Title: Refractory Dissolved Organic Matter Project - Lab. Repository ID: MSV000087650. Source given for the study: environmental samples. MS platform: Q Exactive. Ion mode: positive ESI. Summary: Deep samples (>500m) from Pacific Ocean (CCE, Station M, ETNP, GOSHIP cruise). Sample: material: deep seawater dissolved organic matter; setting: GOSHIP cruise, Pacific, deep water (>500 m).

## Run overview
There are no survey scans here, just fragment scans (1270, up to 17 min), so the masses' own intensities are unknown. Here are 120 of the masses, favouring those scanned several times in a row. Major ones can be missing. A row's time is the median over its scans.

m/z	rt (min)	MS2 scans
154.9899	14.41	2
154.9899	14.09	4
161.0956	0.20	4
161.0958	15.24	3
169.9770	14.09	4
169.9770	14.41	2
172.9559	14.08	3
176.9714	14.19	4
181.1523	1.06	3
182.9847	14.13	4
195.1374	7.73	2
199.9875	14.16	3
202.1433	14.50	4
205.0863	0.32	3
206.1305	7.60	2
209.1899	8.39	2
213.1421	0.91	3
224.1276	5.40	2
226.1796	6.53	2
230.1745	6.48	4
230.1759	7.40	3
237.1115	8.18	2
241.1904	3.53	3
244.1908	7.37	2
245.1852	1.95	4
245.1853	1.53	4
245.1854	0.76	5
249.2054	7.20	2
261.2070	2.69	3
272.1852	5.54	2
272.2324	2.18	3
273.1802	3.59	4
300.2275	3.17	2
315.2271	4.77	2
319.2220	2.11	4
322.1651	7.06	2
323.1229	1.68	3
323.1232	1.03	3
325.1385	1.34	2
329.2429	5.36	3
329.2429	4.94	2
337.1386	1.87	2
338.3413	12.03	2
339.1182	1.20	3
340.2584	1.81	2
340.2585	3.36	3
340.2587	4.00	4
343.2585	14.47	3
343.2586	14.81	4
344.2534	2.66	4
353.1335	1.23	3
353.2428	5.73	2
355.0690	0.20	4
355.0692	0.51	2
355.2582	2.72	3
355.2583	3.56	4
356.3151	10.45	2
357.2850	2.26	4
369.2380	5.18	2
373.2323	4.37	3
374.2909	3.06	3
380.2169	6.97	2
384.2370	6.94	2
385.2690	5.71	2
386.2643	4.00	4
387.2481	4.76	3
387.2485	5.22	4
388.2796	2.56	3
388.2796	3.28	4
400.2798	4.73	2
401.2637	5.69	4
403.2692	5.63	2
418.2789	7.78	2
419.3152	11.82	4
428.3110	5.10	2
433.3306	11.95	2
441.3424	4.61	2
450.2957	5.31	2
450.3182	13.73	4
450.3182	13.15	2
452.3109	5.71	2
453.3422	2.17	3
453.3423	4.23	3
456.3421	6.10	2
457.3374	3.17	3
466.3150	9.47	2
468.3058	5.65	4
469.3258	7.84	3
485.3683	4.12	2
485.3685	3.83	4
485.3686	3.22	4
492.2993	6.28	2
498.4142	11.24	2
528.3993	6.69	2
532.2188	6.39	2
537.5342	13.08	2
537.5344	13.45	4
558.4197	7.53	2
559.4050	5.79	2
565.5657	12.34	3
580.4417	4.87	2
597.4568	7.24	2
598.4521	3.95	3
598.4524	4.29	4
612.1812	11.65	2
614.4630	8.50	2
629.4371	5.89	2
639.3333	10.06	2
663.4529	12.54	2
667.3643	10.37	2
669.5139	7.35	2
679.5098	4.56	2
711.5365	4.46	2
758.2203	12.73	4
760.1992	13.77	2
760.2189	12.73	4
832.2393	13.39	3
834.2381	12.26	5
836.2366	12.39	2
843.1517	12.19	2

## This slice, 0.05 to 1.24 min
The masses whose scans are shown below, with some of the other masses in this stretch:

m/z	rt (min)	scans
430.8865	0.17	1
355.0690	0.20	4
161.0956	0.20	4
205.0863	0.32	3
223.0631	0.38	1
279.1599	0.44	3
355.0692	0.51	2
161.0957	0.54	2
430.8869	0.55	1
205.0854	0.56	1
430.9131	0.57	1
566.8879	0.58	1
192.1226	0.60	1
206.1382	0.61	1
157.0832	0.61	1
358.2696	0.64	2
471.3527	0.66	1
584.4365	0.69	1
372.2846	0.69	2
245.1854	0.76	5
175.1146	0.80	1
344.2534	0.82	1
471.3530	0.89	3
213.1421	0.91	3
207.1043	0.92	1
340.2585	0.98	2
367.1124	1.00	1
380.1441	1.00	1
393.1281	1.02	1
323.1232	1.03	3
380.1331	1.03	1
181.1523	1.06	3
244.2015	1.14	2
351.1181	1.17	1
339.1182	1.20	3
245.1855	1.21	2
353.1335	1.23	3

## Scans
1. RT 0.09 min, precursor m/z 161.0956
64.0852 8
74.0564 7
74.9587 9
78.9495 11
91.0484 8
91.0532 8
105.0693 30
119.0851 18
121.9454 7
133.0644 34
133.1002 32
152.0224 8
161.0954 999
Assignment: Composition C11H13O+; not identified further. Estimated probability 1.00.
Ranked candidates for C11H14O2 [M+H-H2O]+:
- 14% Ethyl 3-phenylpropionate, CCOC(=O)CCc1ccccc1
- 86% other
Peaks:
- 161.0954 = C11H13O+ (precursor)
- 133.1002 = C10H13+ (loss of CO)
- 133.0644 = C9H9O+ (loss of C2H4)
- 119.0851 = C9H11+ (loss of C2H2O)
- 105.0693 = C8H9+ (loss of C3H4O)
- 91.0532 = C7H7+ (loss of C4H6O)

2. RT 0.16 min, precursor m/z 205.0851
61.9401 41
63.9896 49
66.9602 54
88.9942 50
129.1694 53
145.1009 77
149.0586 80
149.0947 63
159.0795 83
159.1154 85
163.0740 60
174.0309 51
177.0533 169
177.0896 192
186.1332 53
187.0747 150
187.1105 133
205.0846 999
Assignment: Composition C12H13O3+; not identified further. Estimated probability 1.00.
Peaks:
- 205.0846 = C12H13O3+ (precursor)
- 187.0747 = C12H11O2+ (loss of H2O)
- 177.0896 = C11H13O2+ (loss of CO)
- 177.0533 = C10H9O3+ (loss of C2H4)
- 163.0740 = C10H11O2+ (loss of C2H2O)
- 159.0795 = C11H11O+ (loss of CH2O2)
- 149.0947 = C10H13O+ (loss of C2O2)
- 149.0586 = C9H9O2+ (loss of C3H4O)

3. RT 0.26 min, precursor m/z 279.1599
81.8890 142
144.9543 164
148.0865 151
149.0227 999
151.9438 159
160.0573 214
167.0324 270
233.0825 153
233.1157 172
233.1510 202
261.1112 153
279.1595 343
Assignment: Composition C16H23O4+; not identified further. Estimated probability 0.94. Likely class: Benzene and substituted derivatives. A better scan would help confirm this.
Ranked candidates for C16H22O4 [M+H]+:
- 5% Diisobutyl phthalate, CC(C)COC(=O)c1ccccc1C(=O)OCC(C)C
- 4% Octyl hydrogen phthalate, CCCCCCCCOC(=O)c1ccccc1C(=O)O
- 4% Dibutyl phthalate, CCCCOC(=O)c1ccccc1C(=O)OCCCC
- 3% 2-Methyl butyl propyl phthalate, CCCOC(=O)c1ccccc1C(=O)OCC(C)CC
- 3% 4-octoxycarbonylbenzoic acid, CCCCCCCCOC(=O)c1ccc(C(=O)O)cc1
- 81% other
Peaks:
- 279.1595 = C16H23O4+ (precursor)
- 233.1157 = C14H17O3+ (loss of C2H6O)
- 167.0324 = C8H7O4+
- 149.0227 = C8H5O3+

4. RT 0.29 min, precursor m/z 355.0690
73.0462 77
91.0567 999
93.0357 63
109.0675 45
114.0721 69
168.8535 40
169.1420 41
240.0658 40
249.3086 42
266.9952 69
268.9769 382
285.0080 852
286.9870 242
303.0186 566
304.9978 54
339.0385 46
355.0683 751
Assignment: Likely siloxane background ion. A better scan would help confirm this. Estimated probability 0.93.

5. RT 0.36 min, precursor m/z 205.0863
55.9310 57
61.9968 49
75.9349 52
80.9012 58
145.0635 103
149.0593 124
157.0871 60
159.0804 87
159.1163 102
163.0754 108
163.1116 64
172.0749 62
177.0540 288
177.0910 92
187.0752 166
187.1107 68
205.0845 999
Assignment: Composition C12H13O3+; not identified further. A better scan would help confirm this. Estimated probability 0.93.
Peaks:
- 205.0845 = C12H13O3+ (precursor)
- 187.0752 = C12H11O2+ (loss of H2O)
- 177.0910 = C11H13O2+ (loss of CO)
- 177.0540 = C10H9O3+ (loss of C2H4)
- 163.0754 = C10H11O2+ (loss of C2H2O)
- 159.0804 = C11H11O+ (loss of CH2O2)
- 149.0593 = C9H9O2+ (loss of C3H4O)
- 145.0635 = C10H9O+ (loss of C2H4O2)

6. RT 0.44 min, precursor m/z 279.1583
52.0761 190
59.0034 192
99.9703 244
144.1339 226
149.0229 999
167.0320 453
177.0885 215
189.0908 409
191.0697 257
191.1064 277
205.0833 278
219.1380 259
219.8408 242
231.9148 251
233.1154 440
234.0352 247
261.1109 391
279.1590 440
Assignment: Ion formula probably C16H23O4+.

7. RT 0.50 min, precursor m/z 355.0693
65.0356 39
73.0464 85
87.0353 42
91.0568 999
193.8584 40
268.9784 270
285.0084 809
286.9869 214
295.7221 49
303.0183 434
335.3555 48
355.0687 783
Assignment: Likely siloxane background ion. Estimated probability 0.95.

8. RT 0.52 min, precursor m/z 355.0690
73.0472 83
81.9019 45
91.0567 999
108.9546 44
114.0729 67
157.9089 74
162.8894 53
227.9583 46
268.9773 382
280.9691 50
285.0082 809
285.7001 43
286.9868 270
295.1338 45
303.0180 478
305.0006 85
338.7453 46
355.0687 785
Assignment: Likely siloxane background ion. A better scan would help confirm this. Estimated probability 0.93.

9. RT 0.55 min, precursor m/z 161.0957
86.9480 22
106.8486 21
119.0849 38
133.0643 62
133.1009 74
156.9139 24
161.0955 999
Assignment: Composition C11H13O+; not identified further. Estimated probability 0.96.
Ranked candidates for C11H12O [M+H]+:
- 16% 7,8-dimethylbicyclo[4.2.1]nona-2,4,7-trien-9-one, CC1=C(C)C2C=CC=CC1C2=O
- 10% tetracyclo[6.2.1.02,4.05,7]undec-9-en-11-one, O=C1C2C=CC1C1CC1C1CC21
- 7% tetracyclo[5.3.1.02,4.08,10]undec-5-en-11-one, O=C1C2C=CC3CC3C1C1CC21
- 67% other
Peaks:
- 161.0955 = C11H13O+ (precursor)
- 133.1009 = C10H13+ (loss of CO)
- 133.0643 = C9H9O+ (loss of C2H4)
- 119.0849 = C9H11+ (loss of C2H2O)

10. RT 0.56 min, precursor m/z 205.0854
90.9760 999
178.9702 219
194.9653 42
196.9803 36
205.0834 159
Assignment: Composition C12H13O3+; not identified further. A better scan would help confirm this. Much of the strong signal is not assigned to this ion.

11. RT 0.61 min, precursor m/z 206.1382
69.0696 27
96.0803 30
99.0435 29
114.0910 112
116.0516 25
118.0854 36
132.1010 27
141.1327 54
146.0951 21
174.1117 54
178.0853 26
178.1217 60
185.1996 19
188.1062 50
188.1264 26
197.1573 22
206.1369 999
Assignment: Ion formula probably C9H20NO4+. Estimated probability 0.80.
Peaks:
- 206.1369 = C9H20NO4+ (precursor)
- 188.1264 = C9H18NO3+ (loss of H2O)
- 174.1117 = C8H16NO3+ (loss of CH4O)
- 132.1010 = C6H14NO2+ (loss of C3H6O2)
- 118.0854 = C5H12NO2+ (loss of C4H8O2)
- 114.0910 = C6H12NO+ (loss of C3H8O3)
- 99.0435 = C5H7O2+
- 96.0803 = C6H10N+
- 69.0696 = C5H9+

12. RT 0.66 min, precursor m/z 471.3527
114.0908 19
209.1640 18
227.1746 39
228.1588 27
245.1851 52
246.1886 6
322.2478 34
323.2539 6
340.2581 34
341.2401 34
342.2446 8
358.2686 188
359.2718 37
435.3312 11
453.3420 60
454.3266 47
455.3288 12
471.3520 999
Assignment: Composition C24H47N4O5+; not identified further. Estimated probability 1.00.
Peaks:
- 471.3520 = C24H47N4O5+ (precursor)
- 454.3266 = C24H44N3O5+ (loss of NH3)
- 453.3420 = C24H45N4O4+ (loss of H2O)
- 435.3312 = C24H43N4O3+ (loss of 2 H2O)
- 358.2686 = C18H36N3O4+
- 340.2581 = C18H34N3O3+
- 322.2478 = C18H32N3O2+
- 245.1851 = C12H25N2O3+
- 228.1588 = C12H22NO3+
- 227.1746 = C12H23N2O2+
- 209.1640 = C12H21N2O+
- 114.0908 = C6H12NO+

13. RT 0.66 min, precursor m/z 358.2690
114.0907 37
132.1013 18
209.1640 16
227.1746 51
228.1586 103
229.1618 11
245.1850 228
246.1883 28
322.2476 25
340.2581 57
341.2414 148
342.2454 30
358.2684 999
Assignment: Composition C18H36N3O4+; not identified further. Estimated probability 1.00.
Peaks:
- 358.2684 = C18H36N3O4+ (precursor)
- 341.2414 = C18H33N2O4+ (loss of NH3)
- 340.2581 = C18H34N3O3+ (loss of H2O)
- 322.2476 = C18H32N3O2+ (loss of 2 H2O)
- 245.1850 = C12H25N2O3+
- 228.1586 = C12H22NO3+
- 227.1746 = C12H23N2O2+
- 209.1640 = C12H21N2O+
- 132.1013 = C6H14NO2+
- 114.0907 = C6H12NO+

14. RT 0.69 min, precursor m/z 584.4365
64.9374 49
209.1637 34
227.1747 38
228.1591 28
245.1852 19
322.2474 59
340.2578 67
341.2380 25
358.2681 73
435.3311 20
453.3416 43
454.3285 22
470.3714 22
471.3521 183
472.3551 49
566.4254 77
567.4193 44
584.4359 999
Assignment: Likely NCCCCCC(=O)NCCCCCC(=O)NCCCCCC(=O)NCCCCCC(=O)NCCCCCC(=O)O (C30H57N5O6, [M+H]+). Estimated probability 0.74.
Ranked candidates for C30H57N5O6 [M+H]+:
- 74% NCCCCCC(=O)NCCCCCC(=O)NCCCCCC(=O)NCCCCCC(=O)NCCCCCC(=O)O
- 26% other
Peaks:
- 584.4359 = C30H58N5O6+ (precursor)
- 566.4254 = C30H56N5O5+ (loss of H2O)
- 471.3521 = C24H47N4O5+ (piece *NCCCCCC(=O)NCCCCCC(=O)NCCCCCC(=O)NCCCCCC(=O)O)
- 470.3714 = C29H48N3O2+
- 453.3416 = C24H45N4O4+ (piece *C(=O)CCCCCNC(=O)CCCCCNC(=O)CCCCCNC(=O)CCCCCN)
- 435.3311 = C24H43N4O3+
- 358.2681 = C18H36N3O4+ (piece *NCCCCCC(=O)NCCCCCC(=O)NCCCCCC(=O)O)
- 341.2380 = C13H33N4O6+
- 340.2578 = C18H34N3O3+ (piece *C(=O)CCCCCNC(=O)CCCCCNC(=O)CCCCCN)
- 322.2474 = C18H32N3O2+
- 245.1852 = C12H25N2O3+ (piece *NCCCCCC(=O)NCCCCCC(=O)O)
- 228.1591 = C12H22NO3+ (piece *CCCCCC(=O)NCCCCCC(=O)O)
- 227.1747 = C12H23N2O2+ (piece *C(=O)CCCCCNC(=O)CCCCCN)
- 209.1637 = C12H21N2O+

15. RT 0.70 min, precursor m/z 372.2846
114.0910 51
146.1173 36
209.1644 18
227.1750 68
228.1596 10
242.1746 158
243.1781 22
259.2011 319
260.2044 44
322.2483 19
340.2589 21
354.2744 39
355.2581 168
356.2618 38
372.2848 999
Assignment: C19H38N3O4+; most likely C19H37N3O4 as [M+H]+. No structure assigned. Estimated probability 0.99.
Ranked candidates for C19H37N3O4 [M+H]+:
- 21% COC(=O)CCCCCNC(=O)CCCCCNC(=O)CCCCCN (in silico)
- 79% other
Peaks:
- 372.2848 = C19H38N3O4+ (precursor)
- 355.2581 = C19H35N2O4+ (loss of NH3)
- 354.2744 = C19H36N3O3+ (loss of H2O)
- 340.2589 = C18H34N3O3+ (loss of CH4O)
- 322.2483 = C18H32N3O2+
- 259.2011 = C13H27N2O3+
- 242.1746 = C13H24NO3+
- 227.1750 = C12H23N2O2+
- 209.1644 = C12H21N2O+
- 146.1173 = C7H16NO2+
- 114.0910 = C6H12NO+

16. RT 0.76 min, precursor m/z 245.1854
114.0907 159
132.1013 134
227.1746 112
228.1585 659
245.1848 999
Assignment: Likely N-(6-aminohexanoyl)-6-aminohexanoic acid, NCCCCCC(=O)NCCCCCC(=O)O (C12H24N2O3, [M+H]+). Estimated probability 0.74.
Ranked candidates for C12H24N2O3 [M+H]+:
- 74% N-(6-aminohexanoyl)-6-aminohexanoic acid, NCCCCCC(=O)NCCCCCC(=O)O
- 26% other
Peaks:
- 245.1848 = C12H25N2O3+ (precursor)
- 228.1585 = C12H22NO3+ (loss of NH3)
- 227.1746 = C12H23N2O2+ (loss of H2O)
- 132.1013 = C6H14NO2+ (piece *NCCCCCC(=O)O)
- 114.0907 = C6H12NO+ (piece *C(=O)CCCCCN)

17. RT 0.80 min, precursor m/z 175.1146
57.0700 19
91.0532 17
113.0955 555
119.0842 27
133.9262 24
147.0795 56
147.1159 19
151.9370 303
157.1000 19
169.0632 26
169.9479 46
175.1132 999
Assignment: Composition C9H19OS+; not identified further. Estimated probability 0.98.
Peaks:
- 175.1132 = C9H19OS+ (precursor)
- 113.0955 = C7H13O+ (loss of C2H6S)

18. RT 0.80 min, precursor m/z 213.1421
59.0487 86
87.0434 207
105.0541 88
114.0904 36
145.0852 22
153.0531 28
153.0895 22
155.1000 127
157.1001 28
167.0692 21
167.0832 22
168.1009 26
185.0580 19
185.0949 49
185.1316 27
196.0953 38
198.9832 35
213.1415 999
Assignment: Not annotated.

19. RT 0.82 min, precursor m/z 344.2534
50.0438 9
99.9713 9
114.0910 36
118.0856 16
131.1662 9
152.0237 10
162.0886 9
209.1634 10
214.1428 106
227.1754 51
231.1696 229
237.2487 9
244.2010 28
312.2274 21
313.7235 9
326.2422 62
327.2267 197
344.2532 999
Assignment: C17H34N3O4+; most likely C17H33N3O4 as [M+H]+. No structure assigned. Estimated probability 0.96.
Ranked candidates for C17H33N3O4 [M+H]+:
- 15% NCCCCCC(=O)NCCCCCC(=O)NCCCCC(=O)O (in silico)
- 85% other
Peaks:
- 344.2532 = C17H34N3O4+ (precursor)
- 327.2267 = C17H31N2O4+ (loss of NH3)
- 326.2422 = C17H32N3O3+ (loss of H2O)
- 312.2274 = C16H30N3O3+ (loss of CH4O)
- 244.2010 = C12H26N3O2+
- 231.1696 = C11H23N2O3+
- 227.1754 = C12H23N2O2+
- 214.1428 = C11H20NO3+
- 209.1634 = C12H21N2O+
- 118.0856 = C5H12NO2+
- 114.0910 = C6H12NO+

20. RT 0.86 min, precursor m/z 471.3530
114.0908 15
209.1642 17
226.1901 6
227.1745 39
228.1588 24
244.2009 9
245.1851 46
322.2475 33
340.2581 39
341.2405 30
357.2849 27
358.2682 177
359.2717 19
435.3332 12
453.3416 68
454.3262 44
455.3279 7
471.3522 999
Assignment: Tentatively NCCCCCC(=O)NCCCCCC(=O)NCCCCCC(=O)NCCCCCC(=O)O (C24H46N4O5, [M+H]+). Estimated probability 0.67.
Ranked candidates for C24H46N4O5 [M+H]+:
- 67% NCCCCCC(=O)NCCCCCC(=O)NCCCCCC(=O)NCCCCCC(=O)O
- 33% other
Peaks:
- 471.3522 = C24H47N4O5+ (precursor)
- 454.3262 = C24H44N3O5+ (loss of NH3)
- 453.3416 = C24H45N4O4+ (loss of H2O)
- 358.2682 = C18H36N3O4+
- 357.2849 = C18H37N4O3+
- 340.2581 = C18H34N3O3+
- 322.2475 = C18H32N3O2+
- 245.1851 = C12H25N2O3+
- 244.2009 = C12H26N3O2+
- 228.1588 = C12H22NO3+
- 227.1745 = C12H23N2O2+
- 209.1642 = C12H21N2O+
- 114.0908 = C6H12NO+

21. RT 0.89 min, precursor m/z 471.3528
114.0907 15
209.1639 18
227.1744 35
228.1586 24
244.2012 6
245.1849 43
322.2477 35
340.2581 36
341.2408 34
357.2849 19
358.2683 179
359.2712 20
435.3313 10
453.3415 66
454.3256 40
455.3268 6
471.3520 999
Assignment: Tentatively NCCCCCC(=O)NCCCCCC(=O)NCCCCCC(=O)NCCCCCC(=O)O (C24H46N4O5, [M+H]+). Estimated probability 0.67.
Ranked candidates for C24H46N4O5 [M+H]+:
- 67% NCCCCCC(=O)NCCCCCC(=O)NCCCCCC(=O)NCCCCCC(=O)O
- 33% other
Peaks:
- 471.3520 = C24H47N4O5+ (precursor)
- 454.3256 = C24H44N3O5+ (loss of NH3)
- 453.3415 = C24H45N4O4+ (loss of H2O)
- 435.3313 = C24H43N4O3+ (loss of 2 H2O)
- 358.2683 = C18H36N3O4+
- 357.2849 = C18H37N4O3+
- 341.2408 = C18H33N2O4+
- 340.2581 = C18H34N3O3+
- 322.2477 = C18H32N3O2+
- 245.1849 = C12H25N2O3+
- 228.1586 = C12H22NO3+
- 227.1744 = C12H23N2O2+
- 209.1639 = C12H21N2O+
- 114.0907 = C6H12NO+

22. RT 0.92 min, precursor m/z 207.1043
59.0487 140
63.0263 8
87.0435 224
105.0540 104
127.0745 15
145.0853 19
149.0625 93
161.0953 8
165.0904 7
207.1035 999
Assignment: Ion formula probably C9H19O3S+. Estimated probability 0.65.
Peaks:
- 207.1035 = C9H19O3S+ (precursor)
- 149.0625 = C6H13O2S+ (loss of C3H6O)
- 145.0853 = C7H13O3+ (loss of C2H6S)
- 127.0745 = C7H11O2+
- 105.0540 = C4H9O3+
- 87.0435 = C4H7O2+
- 59.0487 = C3H7O+

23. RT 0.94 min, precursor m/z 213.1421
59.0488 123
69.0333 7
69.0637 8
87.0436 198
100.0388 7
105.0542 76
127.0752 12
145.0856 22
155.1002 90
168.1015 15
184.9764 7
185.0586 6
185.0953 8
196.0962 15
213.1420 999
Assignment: No annotation.

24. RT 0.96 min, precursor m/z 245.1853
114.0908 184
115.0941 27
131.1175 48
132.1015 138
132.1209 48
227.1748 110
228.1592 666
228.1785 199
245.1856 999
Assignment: Likely N-(6-aminohexanoyl)-6-aminohexanoic acid, NCCCCCC(=O)NCCCCCC(=O)O (C12H24N2O3, [M+H]+). Estimated probability 0.72. Likely class: Fatty Acyls.
Ranked candidates for C12H24N2O3 [M+H]+:
- 72% N-(6-aminohexanoyl)-6-aminohexanoic acid, NCCCCCC(=O)NCCCCCC(=O)O
- 28% other
Peaks:
- 245.1856 = C12H25N2O3+ (precursor)
- 228.1592 = C12H22NO3+ (loss of NH3)
- 227.1748 = C12H23N2O2+ (loss of H2O)
- 132.1015 = C6H14NO2+ (piece *NCCCCCC(=O)O)
- 131.1175 = C6H15N2O+ (piece *NC(=O)CCCCCN)
- 114.0908 = C6H12NO+ (piece *C(=O)CCCCCN)

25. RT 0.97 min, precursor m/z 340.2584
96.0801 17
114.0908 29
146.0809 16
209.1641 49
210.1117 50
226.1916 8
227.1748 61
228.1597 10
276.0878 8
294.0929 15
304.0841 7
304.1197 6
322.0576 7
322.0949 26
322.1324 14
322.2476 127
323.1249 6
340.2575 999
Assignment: Composition C18H34N3O3+; not identified further. Estimated probability 0.99.
Ranked candidates:
- 24% O=C1CCCCCNC(=O)CCCCCNC(=O)CCCCCN1 as [M+H]+
- 15% 6-[6-(6-aminohexanoylamino)hexanoylamino]hexanoic acid, NCCCCCC(=O)NCCCCCC(=O)NCCCCCC(=O)O as [M+H-H2O]+
- 61% other
Peaks:
- 340.2575 = C18H34N3O3+ (precursor)
- 322.2476 = C18H32N3O2+ (loss of H2O)
- 227.1748 = C12H23N2O2+
- 210.1117 = C11H16NO3+
- 209.1641 = C12H21N2O+
- 146.0809 = C6H12NO3+
- 114.0908 = C6H12NO+
- 96.0801 = C6H10N+

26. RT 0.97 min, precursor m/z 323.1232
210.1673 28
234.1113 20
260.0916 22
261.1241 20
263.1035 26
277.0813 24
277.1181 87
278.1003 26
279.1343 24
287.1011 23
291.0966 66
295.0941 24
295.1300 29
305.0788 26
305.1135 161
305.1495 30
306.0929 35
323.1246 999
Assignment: Neutral losses: CH4O to 291.0966, CH3NO to 278.1003, CH2O2 to 277.1181, C2H6O to 277.0813.

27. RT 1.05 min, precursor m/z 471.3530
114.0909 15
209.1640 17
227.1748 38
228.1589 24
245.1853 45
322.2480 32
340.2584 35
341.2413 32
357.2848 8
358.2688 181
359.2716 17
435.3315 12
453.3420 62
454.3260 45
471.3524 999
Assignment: Tentatively NCCCCCC(=O)NCCCCCC(=O)NCCCCCC(=O)NCCCCCC(=O)O (C24H46N4O5, [M+H]+). Estimated probability 0.67.
Ranked candidates for C24H46N4O5 [M+H]+:
- 67% NCCCCCC(=O)NCCCCCC(=O)NCCCCCC(=O)NCCCCCC(=O)O
- 33% other
Peaks:
- 471.3524 = C24H47N4O5+ (precursor)
- 454.3260 = C24H44N3O5+ (loss of NH3)
- 453.3420 = C24H45N4O4+ (loss of H2O)
- 435.3315 = C24H43N4O3+ (loss of 2 H2O)
- 358.2688 = C18H36N3O4+
- 357.2848 = C18H37N4O3+
- 341.2413 = C18H33N2O4+
- 340.2584 = C18H34N3O3+
- 322.2480 = C18H32N3O2+
- 245.1853 = C12H25N2O3+
- 228.1589 = C12H22NO3+
- 227.1748 = C12H23N2O2+
- 209.1640 = C12H21N2O+
- 114.0909 = C6H12NO+

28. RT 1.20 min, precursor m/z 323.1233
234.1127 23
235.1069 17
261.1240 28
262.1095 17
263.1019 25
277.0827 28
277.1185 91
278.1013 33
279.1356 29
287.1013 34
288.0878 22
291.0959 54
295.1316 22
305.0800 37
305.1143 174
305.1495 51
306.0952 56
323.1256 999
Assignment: Neutral losses: NH3 to 306.0952, CH4O to 291.0959, 2 H2O to 287.1013, CH2O2 to 277.1185.

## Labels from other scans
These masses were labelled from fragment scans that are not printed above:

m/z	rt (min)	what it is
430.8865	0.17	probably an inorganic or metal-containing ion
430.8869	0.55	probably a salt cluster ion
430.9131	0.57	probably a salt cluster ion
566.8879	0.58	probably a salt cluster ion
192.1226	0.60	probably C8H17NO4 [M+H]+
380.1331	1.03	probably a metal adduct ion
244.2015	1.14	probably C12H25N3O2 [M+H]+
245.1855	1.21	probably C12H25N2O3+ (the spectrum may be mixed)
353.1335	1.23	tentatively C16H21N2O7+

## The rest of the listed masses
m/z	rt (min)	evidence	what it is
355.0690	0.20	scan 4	probably a siloxane background ion
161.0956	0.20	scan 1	C11H13O+
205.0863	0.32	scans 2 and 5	C12H13O3+
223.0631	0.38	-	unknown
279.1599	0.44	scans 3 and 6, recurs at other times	probably C16H23O4+ (perhaps background, or a peak's tail)
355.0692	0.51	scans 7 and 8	probably a siloxane background ion
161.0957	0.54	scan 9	C11H13O+
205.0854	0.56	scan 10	probably C12H13O3+ (the spectrum may be mixed)
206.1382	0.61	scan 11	tentatively C9H20NO4+
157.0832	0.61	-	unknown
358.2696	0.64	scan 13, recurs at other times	C18H36N3O4+ (perhaps background, or a peak's tail)
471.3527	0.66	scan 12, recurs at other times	C24H47N4O5+ (perhaps background, or a peak's tail)
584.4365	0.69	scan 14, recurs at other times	likely NCCCCCC(=O)NCCCCCC(=O)NCCCCCC(=O)NCCCCCC(=O)NCCCCCC(=O)O, C30H57N5O6 [M+H]+, usually a lab contaminant (perhaps background, or a peak's tail)
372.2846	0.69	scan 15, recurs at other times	probably C19H37N3O4 [M+H]+ (perhaps background, or a peak's tail)
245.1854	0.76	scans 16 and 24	likely N-(6-aminohexanoyl)-6-aminohexanoic acid, C12H24N2O3 [M+H]+, usually a lab contaminant
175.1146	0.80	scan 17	C9H19OS+
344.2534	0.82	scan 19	probably C17H33N3O4 [M+H]+
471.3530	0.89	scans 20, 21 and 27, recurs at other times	tentatively NCCCCCC(=O)NCCCCCC(=O)NCCCCCC(=O)NCCCCCC(=O)O, C24H46N4O5 [M+H]+, usually a lab contaminant (perhaps background, or a peak's tail)
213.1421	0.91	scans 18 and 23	unknown
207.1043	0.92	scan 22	tentatively C9H19O3S+
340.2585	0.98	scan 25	C18H34N3O3+
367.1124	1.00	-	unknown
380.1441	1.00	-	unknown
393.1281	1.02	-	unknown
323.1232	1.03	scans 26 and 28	unknown
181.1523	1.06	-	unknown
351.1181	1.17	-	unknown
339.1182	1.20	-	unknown